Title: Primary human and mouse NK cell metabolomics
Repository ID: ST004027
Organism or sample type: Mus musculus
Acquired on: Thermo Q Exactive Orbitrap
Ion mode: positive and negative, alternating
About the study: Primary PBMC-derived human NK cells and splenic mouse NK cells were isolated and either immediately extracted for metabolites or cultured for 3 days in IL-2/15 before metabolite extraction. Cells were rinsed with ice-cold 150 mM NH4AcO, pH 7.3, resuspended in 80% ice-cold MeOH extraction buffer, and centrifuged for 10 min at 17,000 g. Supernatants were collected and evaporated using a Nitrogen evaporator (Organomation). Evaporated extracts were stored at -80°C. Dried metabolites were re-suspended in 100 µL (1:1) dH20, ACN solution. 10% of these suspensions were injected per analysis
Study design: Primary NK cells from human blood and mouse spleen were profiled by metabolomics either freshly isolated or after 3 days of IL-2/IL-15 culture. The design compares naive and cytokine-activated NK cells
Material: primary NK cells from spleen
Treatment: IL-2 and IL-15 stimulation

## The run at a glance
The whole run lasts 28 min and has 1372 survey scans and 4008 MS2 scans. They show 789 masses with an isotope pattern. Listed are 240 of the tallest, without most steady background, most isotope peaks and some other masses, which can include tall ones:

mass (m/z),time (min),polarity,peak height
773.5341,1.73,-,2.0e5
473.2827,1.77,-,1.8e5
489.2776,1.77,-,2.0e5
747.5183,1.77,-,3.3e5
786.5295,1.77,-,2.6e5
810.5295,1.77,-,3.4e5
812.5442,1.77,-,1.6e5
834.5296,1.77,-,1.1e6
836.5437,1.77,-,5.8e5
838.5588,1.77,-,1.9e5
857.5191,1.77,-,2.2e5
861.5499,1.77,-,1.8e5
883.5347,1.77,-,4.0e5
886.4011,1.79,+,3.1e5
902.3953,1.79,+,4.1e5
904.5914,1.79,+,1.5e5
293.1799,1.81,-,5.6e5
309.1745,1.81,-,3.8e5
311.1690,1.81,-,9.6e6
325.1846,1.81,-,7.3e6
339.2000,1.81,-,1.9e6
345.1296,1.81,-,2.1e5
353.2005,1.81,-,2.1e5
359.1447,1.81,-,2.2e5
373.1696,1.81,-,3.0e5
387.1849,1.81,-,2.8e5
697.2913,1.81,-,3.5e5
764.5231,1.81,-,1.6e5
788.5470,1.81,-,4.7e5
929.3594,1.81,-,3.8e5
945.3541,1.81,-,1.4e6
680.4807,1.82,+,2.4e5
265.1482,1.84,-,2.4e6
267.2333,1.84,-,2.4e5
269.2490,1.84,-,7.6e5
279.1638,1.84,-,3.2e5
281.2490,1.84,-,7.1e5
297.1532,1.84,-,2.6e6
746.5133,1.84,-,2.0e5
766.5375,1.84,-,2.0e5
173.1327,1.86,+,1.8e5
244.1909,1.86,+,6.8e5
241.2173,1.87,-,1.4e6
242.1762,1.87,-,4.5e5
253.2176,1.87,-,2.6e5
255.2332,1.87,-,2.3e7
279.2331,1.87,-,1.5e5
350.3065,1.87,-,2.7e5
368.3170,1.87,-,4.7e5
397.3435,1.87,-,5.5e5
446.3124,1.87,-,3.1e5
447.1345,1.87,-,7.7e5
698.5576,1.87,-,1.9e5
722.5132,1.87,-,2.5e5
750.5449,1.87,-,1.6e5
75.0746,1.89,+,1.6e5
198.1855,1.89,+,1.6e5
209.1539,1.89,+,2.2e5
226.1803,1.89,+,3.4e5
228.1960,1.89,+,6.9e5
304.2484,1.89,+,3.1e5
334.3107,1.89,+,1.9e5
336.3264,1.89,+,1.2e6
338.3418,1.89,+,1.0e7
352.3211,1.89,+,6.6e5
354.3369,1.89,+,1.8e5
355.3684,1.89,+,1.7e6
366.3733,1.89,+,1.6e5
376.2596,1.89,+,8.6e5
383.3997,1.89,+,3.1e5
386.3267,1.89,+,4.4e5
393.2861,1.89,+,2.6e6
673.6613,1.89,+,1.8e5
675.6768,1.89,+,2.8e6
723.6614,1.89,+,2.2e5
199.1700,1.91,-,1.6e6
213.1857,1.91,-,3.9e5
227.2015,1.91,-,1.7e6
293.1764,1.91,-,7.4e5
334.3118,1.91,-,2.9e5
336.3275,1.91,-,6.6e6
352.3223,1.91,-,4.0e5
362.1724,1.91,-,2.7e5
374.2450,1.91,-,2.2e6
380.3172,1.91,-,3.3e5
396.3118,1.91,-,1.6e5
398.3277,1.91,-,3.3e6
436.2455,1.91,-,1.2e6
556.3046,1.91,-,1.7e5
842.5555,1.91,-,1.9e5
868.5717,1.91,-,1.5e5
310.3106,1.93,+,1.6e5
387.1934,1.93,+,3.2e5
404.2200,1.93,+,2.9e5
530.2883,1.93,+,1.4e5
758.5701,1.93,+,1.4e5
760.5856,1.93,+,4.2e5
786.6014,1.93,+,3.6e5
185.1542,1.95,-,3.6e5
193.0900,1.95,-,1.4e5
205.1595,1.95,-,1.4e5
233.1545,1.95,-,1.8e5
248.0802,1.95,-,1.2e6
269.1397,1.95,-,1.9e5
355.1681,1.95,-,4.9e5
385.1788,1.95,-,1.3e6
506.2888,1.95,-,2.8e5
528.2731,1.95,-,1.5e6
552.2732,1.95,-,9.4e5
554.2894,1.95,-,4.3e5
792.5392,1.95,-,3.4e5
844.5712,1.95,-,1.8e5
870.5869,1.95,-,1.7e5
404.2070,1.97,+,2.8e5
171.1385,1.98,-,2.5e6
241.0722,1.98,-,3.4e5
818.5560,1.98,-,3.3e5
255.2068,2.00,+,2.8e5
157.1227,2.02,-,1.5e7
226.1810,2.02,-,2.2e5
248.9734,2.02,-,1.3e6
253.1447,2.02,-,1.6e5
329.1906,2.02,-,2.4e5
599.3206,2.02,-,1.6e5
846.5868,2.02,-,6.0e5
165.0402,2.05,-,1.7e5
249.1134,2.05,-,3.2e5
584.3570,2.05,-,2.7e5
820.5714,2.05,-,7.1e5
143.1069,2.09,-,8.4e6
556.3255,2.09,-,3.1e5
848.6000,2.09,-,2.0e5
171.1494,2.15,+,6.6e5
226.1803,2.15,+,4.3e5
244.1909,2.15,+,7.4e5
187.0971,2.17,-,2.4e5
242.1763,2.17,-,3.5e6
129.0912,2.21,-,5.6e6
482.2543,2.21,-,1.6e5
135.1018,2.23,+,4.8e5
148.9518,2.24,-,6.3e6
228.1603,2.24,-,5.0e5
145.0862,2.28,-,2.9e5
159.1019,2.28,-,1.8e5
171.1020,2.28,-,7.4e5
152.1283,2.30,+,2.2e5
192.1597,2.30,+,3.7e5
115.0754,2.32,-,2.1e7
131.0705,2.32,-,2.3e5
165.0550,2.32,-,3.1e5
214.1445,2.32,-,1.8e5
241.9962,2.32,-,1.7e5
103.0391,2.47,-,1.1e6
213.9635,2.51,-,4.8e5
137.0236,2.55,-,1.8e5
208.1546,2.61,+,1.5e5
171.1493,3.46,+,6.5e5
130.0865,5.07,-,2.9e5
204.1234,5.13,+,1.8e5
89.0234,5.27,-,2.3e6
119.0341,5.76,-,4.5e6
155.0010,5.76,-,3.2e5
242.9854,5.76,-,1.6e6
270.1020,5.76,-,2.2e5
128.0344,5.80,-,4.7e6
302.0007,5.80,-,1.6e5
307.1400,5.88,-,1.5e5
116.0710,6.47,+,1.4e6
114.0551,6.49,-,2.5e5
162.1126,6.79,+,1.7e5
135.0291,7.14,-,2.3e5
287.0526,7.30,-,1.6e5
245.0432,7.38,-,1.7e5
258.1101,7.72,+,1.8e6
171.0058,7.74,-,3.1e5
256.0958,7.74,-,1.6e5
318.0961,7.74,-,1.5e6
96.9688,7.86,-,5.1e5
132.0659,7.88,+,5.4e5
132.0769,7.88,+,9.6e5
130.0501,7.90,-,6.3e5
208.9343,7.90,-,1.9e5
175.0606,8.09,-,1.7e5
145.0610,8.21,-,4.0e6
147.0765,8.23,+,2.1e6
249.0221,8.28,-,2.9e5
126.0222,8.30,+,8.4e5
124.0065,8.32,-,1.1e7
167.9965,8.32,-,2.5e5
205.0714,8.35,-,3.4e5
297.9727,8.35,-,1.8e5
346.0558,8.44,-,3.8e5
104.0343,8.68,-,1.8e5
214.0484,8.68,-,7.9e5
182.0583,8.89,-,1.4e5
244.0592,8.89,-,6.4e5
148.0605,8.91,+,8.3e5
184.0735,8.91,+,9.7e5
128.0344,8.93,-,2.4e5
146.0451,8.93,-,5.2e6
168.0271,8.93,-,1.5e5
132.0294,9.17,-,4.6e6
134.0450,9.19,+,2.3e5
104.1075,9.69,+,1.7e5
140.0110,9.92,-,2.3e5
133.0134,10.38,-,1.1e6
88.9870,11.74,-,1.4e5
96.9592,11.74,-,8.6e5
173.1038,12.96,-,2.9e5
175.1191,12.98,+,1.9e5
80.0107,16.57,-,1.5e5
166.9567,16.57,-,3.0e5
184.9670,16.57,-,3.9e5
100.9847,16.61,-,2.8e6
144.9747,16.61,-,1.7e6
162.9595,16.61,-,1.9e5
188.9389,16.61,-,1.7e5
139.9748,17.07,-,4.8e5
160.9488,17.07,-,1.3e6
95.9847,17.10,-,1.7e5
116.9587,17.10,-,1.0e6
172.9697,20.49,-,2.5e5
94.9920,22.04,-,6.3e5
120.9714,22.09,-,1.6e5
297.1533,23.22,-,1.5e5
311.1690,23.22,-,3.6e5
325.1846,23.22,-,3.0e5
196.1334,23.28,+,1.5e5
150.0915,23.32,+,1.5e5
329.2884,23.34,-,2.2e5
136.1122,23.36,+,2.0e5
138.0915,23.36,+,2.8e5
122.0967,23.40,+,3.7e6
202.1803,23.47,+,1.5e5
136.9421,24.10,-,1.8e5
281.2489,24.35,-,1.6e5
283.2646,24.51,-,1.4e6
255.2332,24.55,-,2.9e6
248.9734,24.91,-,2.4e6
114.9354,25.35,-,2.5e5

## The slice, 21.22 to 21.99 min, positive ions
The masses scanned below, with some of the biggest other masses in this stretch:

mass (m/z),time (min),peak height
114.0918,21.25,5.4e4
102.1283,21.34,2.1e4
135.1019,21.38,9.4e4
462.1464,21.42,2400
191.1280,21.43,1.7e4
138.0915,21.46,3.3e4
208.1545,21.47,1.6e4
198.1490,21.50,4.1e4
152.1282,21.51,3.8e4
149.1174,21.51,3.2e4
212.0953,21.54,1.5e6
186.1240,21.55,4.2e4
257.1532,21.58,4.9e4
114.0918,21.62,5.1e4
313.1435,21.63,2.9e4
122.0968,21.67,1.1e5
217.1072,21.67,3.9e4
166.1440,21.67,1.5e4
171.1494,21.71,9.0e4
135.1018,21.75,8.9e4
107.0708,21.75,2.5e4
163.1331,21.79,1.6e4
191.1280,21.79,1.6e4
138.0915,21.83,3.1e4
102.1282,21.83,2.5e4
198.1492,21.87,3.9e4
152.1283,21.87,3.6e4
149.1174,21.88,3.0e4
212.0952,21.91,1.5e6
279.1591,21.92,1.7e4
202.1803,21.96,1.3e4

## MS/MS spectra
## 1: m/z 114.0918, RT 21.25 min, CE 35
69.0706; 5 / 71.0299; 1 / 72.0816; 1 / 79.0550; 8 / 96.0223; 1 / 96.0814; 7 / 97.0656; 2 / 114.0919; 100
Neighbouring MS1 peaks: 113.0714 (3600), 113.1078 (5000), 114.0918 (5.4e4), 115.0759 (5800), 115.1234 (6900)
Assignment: The ion is C6H12NO+.
Peaks: 114.0919: precursor; 97.0656: C6H9O+ (NH3 lost); 96.0814: C6H10N+ (H2O lost); 79.0550: C6H7+ (H2O + NH3 lost); 72.0816: C4H10N+ (C2H2O lost); 69.0706: C5H9+ (CH3NO lost)

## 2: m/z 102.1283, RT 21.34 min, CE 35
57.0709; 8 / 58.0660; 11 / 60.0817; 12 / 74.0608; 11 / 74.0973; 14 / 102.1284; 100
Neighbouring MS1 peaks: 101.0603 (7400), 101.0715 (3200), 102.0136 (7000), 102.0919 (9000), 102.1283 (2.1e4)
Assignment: The ion is C6H16N+. Class: Organonitrogen compounds.
Peaks: 102.1284: precursor; 74.0973: C4H12N+ (C2H4 lost); 60.0817: C3H10N+ (C3H6 lost); 58.0660: C3H8N+ (C3H8 lost); 57.0709: C4H9+ (C2H7N lost)

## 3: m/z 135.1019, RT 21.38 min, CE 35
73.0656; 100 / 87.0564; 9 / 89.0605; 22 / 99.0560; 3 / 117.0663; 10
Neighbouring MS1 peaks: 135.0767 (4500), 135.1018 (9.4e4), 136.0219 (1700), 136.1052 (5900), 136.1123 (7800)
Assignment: Tentatively 2-(2-Ethoxyethoxy)ethanol, CCOCCOCCO or a related isomer (C6H14O3, [M+H]+). Class: Organooxygen compounds.
Peaks: 89.0605: C4H9O2+ (C2H6O lost); 73.0656: C4H9O+ (C2H6O2 lost)
Ranked candidates for C6H14O3 [M+H]+: 2-(2-Ethoxyethoxy)ethanol, CCOCCOCCO 0.47; not listed 0.53

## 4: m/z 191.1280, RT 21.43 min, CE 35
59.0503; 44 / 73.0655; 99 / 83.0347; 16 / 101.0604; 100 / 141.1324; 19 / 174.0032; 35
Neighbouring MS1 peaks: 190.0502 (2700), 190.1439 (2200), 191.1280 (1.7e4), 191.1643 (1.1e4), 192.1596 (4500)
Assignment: Likely formula C9H18O4 ([M+H]+, ion C9H19O4+).
Peaks: 101.0604: C5H9O2+ (C4H10O2 lost); 73.0655: C4H9O+; 59.0503: C3H7O+

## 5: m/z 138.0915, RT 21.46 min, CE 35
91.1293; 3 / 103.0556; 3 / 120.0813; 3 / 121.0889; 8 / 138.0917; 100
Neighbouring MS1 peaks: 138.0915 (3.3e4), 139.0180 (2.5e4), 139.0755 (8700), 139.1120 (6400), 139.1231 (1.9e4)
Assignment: Likely formula C8H11NO ([M+H]+, ion C8H12NO+).
Peaks: 138.0917: precursor; 120.0813: C8H10N+ (H2O lost); 103.0556: C8H7+ (H2O + NH3 lost)

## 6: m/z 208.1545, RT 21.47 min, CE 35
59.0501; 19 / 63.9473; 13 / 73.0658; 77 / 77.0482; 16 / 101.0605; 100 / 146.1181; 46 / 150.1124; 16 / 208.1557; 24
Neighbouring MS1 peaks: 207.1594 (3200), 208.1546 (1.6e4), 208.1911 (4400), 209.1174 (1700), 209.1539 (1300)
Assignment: Tentative composition C9H22NO4+.
Peaks: 208.1557: precursor; 150.1124: C6H16NO3+ (C3H6O lost); 101.0605: C5H9O2+; 73.0658: C4H9O+; 59.0501: C3H7O+

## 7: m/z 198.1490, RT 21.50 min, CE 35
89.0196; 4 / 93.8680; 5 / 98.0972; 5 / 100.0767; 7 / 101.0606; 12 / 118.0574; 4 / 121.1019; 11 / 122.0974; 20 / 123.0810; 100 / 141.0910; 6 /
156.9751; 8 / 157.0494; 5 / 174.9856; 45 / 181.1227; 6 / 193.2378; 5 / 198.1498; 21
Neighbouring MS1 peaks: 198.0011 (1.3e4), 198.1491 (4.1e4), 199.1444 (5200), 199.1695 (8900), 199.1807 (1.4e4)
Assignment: The ion is C11H20NO2+.
Peaks: 198.1498: precursor; 181.1227: C11H17O2+ (NH3 lost); 141.0910: C8H13O2+ (C3H7N lost); 123.0810: C8H11O+ (C3H9NO lost); 122.0974: C8H12N+ (C3H8O2 lost); 121.1019: C9H13+ (C2H7NO2 lost); 101.0606: C5H9O2+ (C6H11N lost); 100.0767: C5H10NO+ (C6H10O lost); 98.0972: C6H12N+

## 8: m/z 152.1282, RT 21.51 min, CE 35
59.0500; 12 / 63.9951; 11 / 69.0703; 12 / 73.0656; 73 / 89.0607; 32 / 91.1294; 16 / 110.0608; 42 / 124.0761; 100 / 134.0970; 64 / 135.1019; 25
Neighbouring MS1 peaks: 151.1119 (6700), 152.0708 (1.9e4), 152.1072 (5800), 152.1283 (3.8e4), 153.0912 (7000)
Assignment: The ion is C6H18NO3+.

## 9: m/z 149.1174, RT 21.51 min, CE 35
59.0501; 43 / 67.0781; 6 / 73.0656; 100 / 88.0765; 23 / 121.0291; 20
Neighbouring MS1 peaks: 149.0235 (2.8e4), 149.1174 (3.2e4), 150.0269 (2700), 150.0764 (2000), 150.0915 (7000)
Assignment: Likely formula C7H16O3 ([M+H]+, ion C7H17O3+). Class: Organooxygen compounds.
Peaks: 73.0656: C4H9O+ (C3H8O2 lost); 59.0501: C3H7O+ (C4H10O2 lost)
Ranked candidates for C7H16O3 [M+H]+: 1-(1-methoxypropan-2-yloxy)propan-2-ol, COCC(C)OCC(C)O 0.10; 2-(2-methoxypropoxy)propan-1-ol, COC(C)COC(C)CO 0.03; not listed 0.87

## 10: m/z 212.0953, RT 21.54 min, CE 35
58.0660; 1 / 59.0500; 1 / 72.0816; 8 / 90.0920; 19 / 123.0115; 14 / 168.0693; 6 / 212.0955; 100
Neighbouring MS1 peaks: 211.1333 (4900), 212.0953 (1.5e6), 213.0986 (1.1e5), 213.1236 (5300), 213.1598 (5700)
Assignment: The ion is C7H18NO4S+. Class: Organic sulfonic acids and derivatives.
Peaks: 212.0955: precursor; 168.0693: C5H14NO3S+ (C2H4O lost); 123.0115: C3H7O3S+ (C4H11NO lost); 90.0920: C4H12NO+; 72.0816: C4H10N+; 59.0500: C3H7O+; 58.0660: C3H8N+

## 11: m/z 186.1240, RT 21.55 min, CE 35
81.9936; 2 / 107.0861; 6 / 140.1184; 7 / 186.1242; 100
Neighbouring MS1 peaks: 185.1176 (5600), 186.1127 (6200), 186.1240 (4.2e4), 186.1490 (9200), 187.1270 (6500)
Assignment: Likely formula C8H15N3O2 ([M+H]+, ion C8H16N3O2+). This scan alone may not settle the call.
Peaks: 186.1242: precursor; 140.1184: C7H14N3+ (CH2O2 lost); 81.9936: C3NO2+
Ranked candidates for C8H15N3O2 [M+H]+: O=C(O)C1NNC2CCCCC2N1 0.10; 1-(diaminomethylideneamino)cyclohexane-1-carboxylic acid, NC(N)=NC1(C(=O)O)CCCCC1 0.09; O=C(O)C1NNC2CCCCCN21 (in silico) 0.04; not listed 0.77

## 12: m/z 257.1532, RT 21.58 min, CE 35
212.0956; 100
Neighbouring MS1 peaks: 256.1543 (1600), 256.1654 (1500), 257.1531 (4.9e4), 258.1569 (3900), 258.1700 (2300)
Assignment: Tentative composition C12H21N2O4+. This ion alone may not settle the call. Some main peaks are unassigned, so the spectrum may be mixed.

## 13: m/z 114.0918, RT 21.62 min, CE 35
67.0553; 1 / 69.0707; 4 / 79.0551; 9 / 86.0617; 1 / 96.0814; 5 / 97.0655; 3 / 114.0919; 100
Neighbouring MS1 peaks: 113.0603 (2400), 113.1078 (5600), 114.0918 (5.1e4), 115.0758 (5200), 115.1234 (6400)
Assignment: The ion is C6H12NO+.
Peaks: 114.0919: precursor; 97.0655: C6H9O+ (NH3 lost); 96.0814: C6H10N+ (H2O lost); 86.0617: C4H8NO+ (C2H4 lost); 79.0551: C6H7+ (H2O + NH3 lost); 69.0707: C5H9+ (CH3NO lost); 67.0553: C5H7+ (CH5NO lost)

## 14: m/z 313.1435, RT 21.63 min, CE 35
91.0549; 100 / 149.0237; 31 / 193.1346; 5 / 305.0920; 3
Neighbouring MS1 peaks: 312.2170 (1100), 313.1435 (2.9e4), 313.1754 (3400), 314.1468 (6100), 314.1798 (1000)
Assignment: Likely Benzyl butyl phthalate, CCCCOC(=O)c1ccccc1C(=O)OCc1ccccc1 or a close isomer (C19H20O4, [M+H]+). Class: Benzene and substituted derivatives.
Peaks: 149.0237: C8H5O3+; 91.0549: C7H7+

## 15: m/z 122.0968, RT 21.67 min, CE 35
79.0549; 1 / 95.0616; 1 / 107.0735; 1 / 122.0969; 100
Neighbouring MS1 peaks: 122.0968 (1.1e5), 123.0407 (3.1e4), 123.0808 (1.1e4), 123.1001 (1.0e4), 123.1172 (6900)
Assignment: Likely formula C8H11N ([M+H]+, ion C8H12N+).
Peaks: 122.0969: precursor; 79.0549: C6H7+ (C2H5N lost)
Ranked candidates for C8H11N [M+H]+: 2,5-Xylidine, Cc1ccc(C)c(N)c1 0.34; 2,6-Xylidine, Cc1cccc(C)c1N 0.11; 3,5-Xylidine, Cc1cc(C)cc(N)c1 0.10; 2,4,6-Trimethylpyridine, Cc1cc(C)nc(C)c1 0.07; not listed 0.38

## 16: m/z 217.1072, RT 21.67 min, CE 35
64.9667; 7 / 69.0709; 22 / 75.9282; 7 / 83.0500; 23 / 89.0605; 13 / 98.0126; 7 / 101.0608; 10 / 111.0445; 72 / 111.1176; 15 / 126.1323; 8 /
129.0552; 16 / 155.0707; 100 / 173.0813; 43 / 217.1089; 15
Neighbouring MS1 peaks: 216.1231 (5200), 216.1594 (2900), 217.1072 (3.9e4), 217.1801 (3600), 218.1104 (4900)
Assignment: Tentatively Lactone G (AA-DEG), O=C1CCCCC(=O)OCCOCCO1 or a related isomer (C10H16O5, [M+H]+).
Peaks: 217.1089: precursor; 173.0813: C8H13O4+ (C2H4O lost); 155.0707: C8H11O3+ (C2H6O2 lost); 129.0552: C6H9O3+ (C4H8O2 lost); 111.1176: C8H15+; 111.0445: C6H7O2+; 101.0608: C5H9O2+; 89.0605: C4H9O2+; 83.0500: C5H7O+; 69.0709: C5H9+
Ranked candidates: Lactone G (AA-DEG), O=C1CCCCC(=O)OCCOCCO1 as [M+H]+ 0.33; bis(2-hydroxyethyl) hexanedioate, O=C(CCCCC(=O)OCCO)OCCO as [M+H-H2O]+ 0.07; 6-[2-(2-hydroxyethoxy)ethoxy]-6-oxohexanoic acid, O=C(O)CCCCC(=O)OCCOCCO as [M+H-H2O]+ 0.06; not listed 0.54

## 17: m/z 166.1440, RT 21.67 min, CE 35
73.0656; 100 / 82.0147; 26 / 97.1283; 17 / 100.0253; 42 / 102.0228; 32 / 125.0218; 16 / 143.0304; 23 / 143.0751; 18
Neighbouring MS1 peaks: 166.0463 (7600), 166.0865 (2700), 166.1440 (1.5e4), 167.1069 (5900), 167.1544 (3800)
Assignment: Likely formula C7H16O3 ([M+NH4]+, ion C7H20NO3+). Some main peaks are unassigned, so the spectrum may be mixed.

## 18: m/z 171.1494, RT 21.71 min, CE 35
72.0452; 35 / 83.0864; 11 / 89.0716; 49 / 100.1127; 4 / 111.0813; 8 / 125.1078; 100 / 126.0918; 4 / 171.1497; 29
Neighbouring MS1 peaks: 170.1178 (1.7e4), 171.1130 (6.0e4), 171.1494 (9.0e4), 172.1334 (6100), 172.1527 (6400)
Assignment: Likely formula C9H18N2O ([M+H]+, ion C9H19N2O+).
Peaks: 171.1497: precursor; 125.1078: C7H13N2+ (C2H6O lost); 111.0813: C7H11O+ (C2H8N2 lost); 89.0716: C3H9N2O+ (C6H10 lost); 83.0864: C6H11+ (C3H8N2O lost); 72.0452: C3H6NO+ (C6H13N lost)

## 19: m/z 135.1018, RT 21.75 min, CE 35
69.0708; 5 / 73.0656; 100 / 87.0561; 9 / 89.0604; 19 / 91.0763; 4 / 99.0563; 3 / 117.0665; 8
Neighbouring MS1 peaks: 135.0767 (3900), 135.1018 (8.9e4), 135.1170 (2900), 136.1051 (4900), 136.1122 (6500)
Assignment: Tentatively 2-(2-Ethoxyethoxy)ethanol, CCOCCOCCO or a related isomer (C6H14O3, [M+H]+). Class: Organooxygen compounds.
Peaks: 91.0763: C4H11O2+ (C2H4O lost); 89.0604: C4H9O2+ (C2H6O lost); 73.0656: C4H9O+ (C2H6O2 lost); 69.0708: C5H9+
Ranked candidates for C6H14O3 [M+H]+: 2-(2-Ethoxyethoxy)ethanol, CCOCCOCCO 0.47; not listed 0.53

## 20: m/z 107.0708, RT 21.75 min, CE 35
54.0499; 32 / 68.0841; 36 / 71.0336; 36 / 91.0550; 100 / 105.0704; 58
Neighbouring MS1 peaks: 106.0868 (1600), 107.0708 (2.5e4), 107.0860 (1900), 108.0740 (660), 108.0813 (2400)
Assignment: Tentative composition C4H11O3+. Some main peaks are unassigned, so the spectrum may be mixed.

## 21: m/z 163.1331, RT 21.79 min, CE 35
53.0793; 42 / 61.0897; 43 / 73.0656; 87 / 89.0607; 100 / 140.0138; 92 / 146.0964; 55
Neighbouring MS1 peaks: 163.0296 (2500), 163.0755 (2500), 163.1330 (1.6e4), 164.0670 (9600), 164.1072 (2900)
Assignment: Likely formula C8H18O3 ([M+H]+, ion C8H19O3+). Some main peaks are unassigned, so the spectrum may be mixed.

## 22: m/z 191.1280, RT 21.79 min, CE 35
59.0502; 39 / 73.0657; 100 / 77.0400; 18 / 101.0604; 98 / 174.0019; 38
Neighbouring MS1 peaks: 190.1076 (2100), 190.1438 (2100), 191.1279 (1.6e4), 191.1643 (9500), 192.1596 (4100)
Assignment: Likely formula C9H18O4 ([M+H]+, ion C9H19O4+).
Peaks: 101.0604: C5H9O2+ (C4H10O2 lost); 77.0400: C6H5+; 73.0657: C4H9O+; 59.0502: C3H7O+

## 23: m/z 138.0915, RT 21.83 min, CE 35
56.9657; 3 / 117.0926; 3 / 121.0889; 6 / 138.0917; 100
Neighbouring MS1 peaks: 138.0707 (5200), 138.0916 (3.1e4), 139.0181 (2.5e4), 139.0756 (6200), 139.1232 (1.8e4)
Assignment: Tentative composition C8H12NO+.

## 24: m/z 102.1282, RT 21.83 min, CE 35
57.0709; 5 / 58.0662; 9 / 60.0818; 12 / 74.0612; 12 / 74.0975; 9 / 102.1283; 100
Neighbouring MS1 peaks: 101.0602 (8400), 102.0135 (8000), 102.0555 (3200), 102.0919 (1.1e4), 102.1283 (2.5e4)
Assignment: The ion is C6H16N+. Class: Organonitrogen compounds.
Peaks: 102.1283: precursor; 74.0975: C4H12N+ (C2H4 lost); 60.0818: C3H10N+ (C3H6 lost); 58.0662: C3H8N+ (C3H8 lost); 57.0709: C4H9+ (C2H7N lost)

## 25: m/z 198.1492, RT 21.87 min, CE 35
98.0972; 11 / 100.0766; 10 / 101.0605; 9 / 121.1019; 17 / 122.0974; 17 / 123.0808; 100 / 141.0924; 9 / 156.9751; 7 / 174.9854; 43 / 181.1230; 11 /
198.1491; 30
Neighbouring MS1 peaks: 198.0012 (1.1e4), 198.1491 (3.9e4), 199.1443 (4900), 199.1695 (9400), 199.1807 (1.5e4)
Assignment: The ion is C11H20NO2+.
Peaks: 198.1491: precursor; 181.1230: C11H17O2+ (NH3 lost); 141.0924: C8H13O2+ (C3H7N lost); 123.0808: C8H11O+ (C3H9NO lost); 122.0974: C8H12N+ (C3H8O2 lost); 121.1019: C9H13+ (C2H7NO2 lost); 101.0605: C5H9O2+ (C6H11N lost); 100.0766: C5H10NO+ (C6H10O lost); 98.0972: C6H12N+

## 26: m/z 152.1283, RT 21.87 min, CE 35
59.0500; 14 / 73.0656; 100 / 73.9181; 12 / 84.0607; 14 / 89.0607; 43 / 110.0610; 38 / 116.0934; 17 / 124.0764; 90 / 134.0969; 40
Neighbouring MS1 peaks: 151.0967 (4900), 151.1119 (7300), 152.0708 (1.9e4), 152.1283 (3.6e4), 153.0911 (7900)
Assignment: Tentatively 2-(2-Ethoxyethoxy)ethanol, CCOCCOCCO or a related isomer (C6H14O3, [M+NH4]+).

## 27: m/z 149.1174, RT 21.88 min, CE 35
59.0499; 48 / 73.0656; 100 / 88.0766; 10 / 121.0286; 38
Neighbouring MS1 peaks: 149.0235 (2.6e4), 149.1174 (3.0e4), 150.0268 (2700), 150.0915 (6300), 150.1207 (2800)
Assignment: Likely formula C7H16O3 ([M+H]+, ion C7H17O3+). Class: Organooxygen compounds.
Peaks: 73.0656: C4H9O+ (C3H8O2 lost); 59.0499: C3H7O+ (C4H10O2 lost)
Ranked candidates for C7H16O3 [M+H]+: 1-(1-methoxypropan-2-yloxy)propan-2-ol, COCC(C)OCC(C)O 0.11; 2-(2-methoxypropoxy)propan-1-ol, COC(C)COC(C)CO 0.03; not listed 0.86

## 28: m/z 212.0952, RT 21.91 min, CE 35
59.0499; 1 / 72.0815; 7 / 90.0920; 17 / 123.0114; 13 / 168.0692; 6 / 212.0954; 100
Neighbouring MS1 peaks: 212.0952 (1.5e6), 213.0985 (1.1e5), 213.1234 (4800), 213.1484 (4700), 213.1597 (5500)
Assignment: The ion is C7H18NO4S+. Class: Organic sulfonic acids and derivatives.
Peaks: 212.0954: precursor; 168.0692: C5H14NO3S+ (C2H4O lost); 123.0114: C3H7O3S+ (C4H11NO lost); 90.0920: C4H12NO+; 72.0815: C4H10N+; 59.0499: C3H7O+

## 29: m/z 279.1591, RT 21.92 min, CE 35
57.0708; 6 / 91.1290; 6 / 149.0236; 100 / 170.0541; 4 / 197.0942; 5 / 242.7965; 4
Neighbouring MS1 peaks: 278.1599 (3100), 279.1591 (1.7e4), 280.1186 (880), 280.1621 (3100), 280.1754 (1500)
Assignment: Tentatively Dibutyl phthalate, CCCCOC(=O)c1ccccc1C(=O)OCCCC or a related isomer (C16H22O4, [M+H]+). Class: Benzene and substituted derivatives.
Peaks: 149.0236: C8H5O3+; 57.0708: C4H9+

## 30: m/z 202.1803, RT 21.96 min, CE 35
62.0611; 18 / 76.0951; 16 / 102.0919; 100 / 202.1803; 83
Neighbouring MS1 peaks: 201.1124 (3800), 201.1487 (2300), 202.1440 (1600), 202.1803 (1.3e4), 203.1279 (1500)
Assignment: Tentative composition C11H24NO2+.
Peaks: 202.1803: precursor; 102.0919: C5H12NO+; 62.0611: C2H8NO+
Ranked candidates for C11H23NO2 [M+H]+: 4-Hydroxy-1-(2-hydroxyethyl)-2,2,6,6-tetramethylpiperidine, CC1(C)CC(O)CC(C)(C)N1CCO 0.40; not listed 0.60

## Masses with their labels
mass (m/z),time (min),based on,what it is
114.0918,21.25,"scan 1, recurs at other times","C6H12NO+ (perhaps background, or a peak's tail)"
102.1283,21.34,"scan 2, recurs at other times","C6H16N+ (perhaps background, or a peak's tail)"
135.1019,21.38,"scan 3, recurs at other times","tentatively 2-(2-Ethoxyethoxy)ethanol or an isomer, C6H14O3 [M+H]+, usually a lab contaminant (perhaps background, or a peak's tail)"
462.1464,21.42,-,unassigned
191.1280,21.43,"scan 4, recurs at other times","probably C9H18O4 [M+H]+ (perhaps background, or a peak's tail)"
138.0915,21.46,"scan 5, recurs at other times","probably C8H11NO [M+H]+ (perhaps background, or a peak's tail)"
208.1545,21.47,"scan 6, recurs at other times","tentatively C9H22NO4+ (perhaps background, or a peak's tail)"
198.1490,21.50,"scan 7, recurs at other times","C11H20NO2+ (perhaps background, or a peak's tail)"
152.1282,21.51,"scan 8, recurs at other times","probably C6H18NO3+ (perhaps background, or a peak's tail)"
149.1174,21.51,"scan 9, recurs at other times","probably C7H16O3 [M+H]+ (perhaps background, or a peak's tail)"
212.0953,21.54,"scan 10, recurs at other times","C7H18NO4S+ (perhaps background, or a peak's tail)"
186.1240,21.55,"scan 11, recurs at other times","probably C8H15N3O2 [M+H]+ (perhaps background, or a peak's tail)"
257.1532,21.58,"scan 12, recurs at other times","tentatively C12H21N2O4+ (the spectrum may be mixed) (perhaps background, or a peak's tail)"
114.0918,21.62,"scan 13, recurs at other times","C6H12NO+ (perhaps background, or a peak's tail)"
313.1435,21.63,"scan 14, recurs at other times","likely Benzyl butyl phthalate or an isomer, C19H20O4 [M+H]+, usually a lab contaminant (perhaps background, or a peak's tail)"
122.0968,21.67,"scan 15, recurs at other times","probably C8H11N [M+H]+ (perhaps background, or a peak's tail)"
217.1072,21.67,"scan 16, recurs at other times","tentatively Lactone G (AA-DEG) or an isomer, C10H16O5 [M+H]+, usually a lab contaminant (perhaps background, or a peak's tail)"
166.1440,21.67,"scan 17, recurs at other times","probably C7H16O3 [M+NH4]+ (the spectrum may be mixed) (perhaps background, or a peak's tail)"
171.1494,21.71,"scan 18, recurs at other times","probably C9H18N2O [M+H]+ (perhaps background, or a peak's tail)"
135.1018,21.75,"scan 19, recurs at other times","tentatively 2-(2-Ethoxyethoxy)ethanol or an isomer, C6H14O3 [M+H]+, usually a lab contaminant (perhaps background, or a peak's tail)"
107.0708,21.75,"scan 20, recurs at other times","tentatively C4H11O3+ (the spectrum may be mixed) (perhaps background, or a peak's tail)"
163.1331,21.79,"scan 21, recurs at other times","probably C8H18O3 [M+H]+ (the spectrum may be mixed) (perhaps background, or a peak's tail)"
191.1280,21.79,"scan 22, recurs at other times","probably C9H18O4 [M+H]+ (perhaps background, or a peak's tail)"
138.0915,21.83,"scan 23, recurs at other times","tentatively C8H12NO+ (perhaps background, or a peak's tail)"
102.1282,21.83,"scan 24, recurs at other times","C6H16N+ (perhaps background, or a peak's tail)"
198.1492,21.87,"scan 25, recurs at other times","C11H20NO2+ (perhaps background, or a peak's tail)"
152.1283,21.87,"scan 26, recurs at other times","tentatively 2-(2-Ethoxyethoxy)ethanol or an isomer, C6H14O3 [M+NH4]+, usually a lab contaminant (perhaps background, or a peak's tail)"
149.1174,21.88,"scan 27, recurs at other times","probably C7H16O3 [M+H]+ (perhaps background, or a peak's tail)"
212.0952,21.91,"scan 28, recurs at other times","C7H18NO4S+ (perhaps background, or a peak's tail)"
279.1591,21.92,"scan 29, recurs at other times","tentatively Dibutyl phthalate or an isomer, C16H22O4 [M+H]+, usually a lab contaminant (perhaps background, or a peak's tail)"
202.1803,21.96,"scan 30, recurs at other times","tentatively C11H24NO2+ (perhaps background, or a peak's tail)"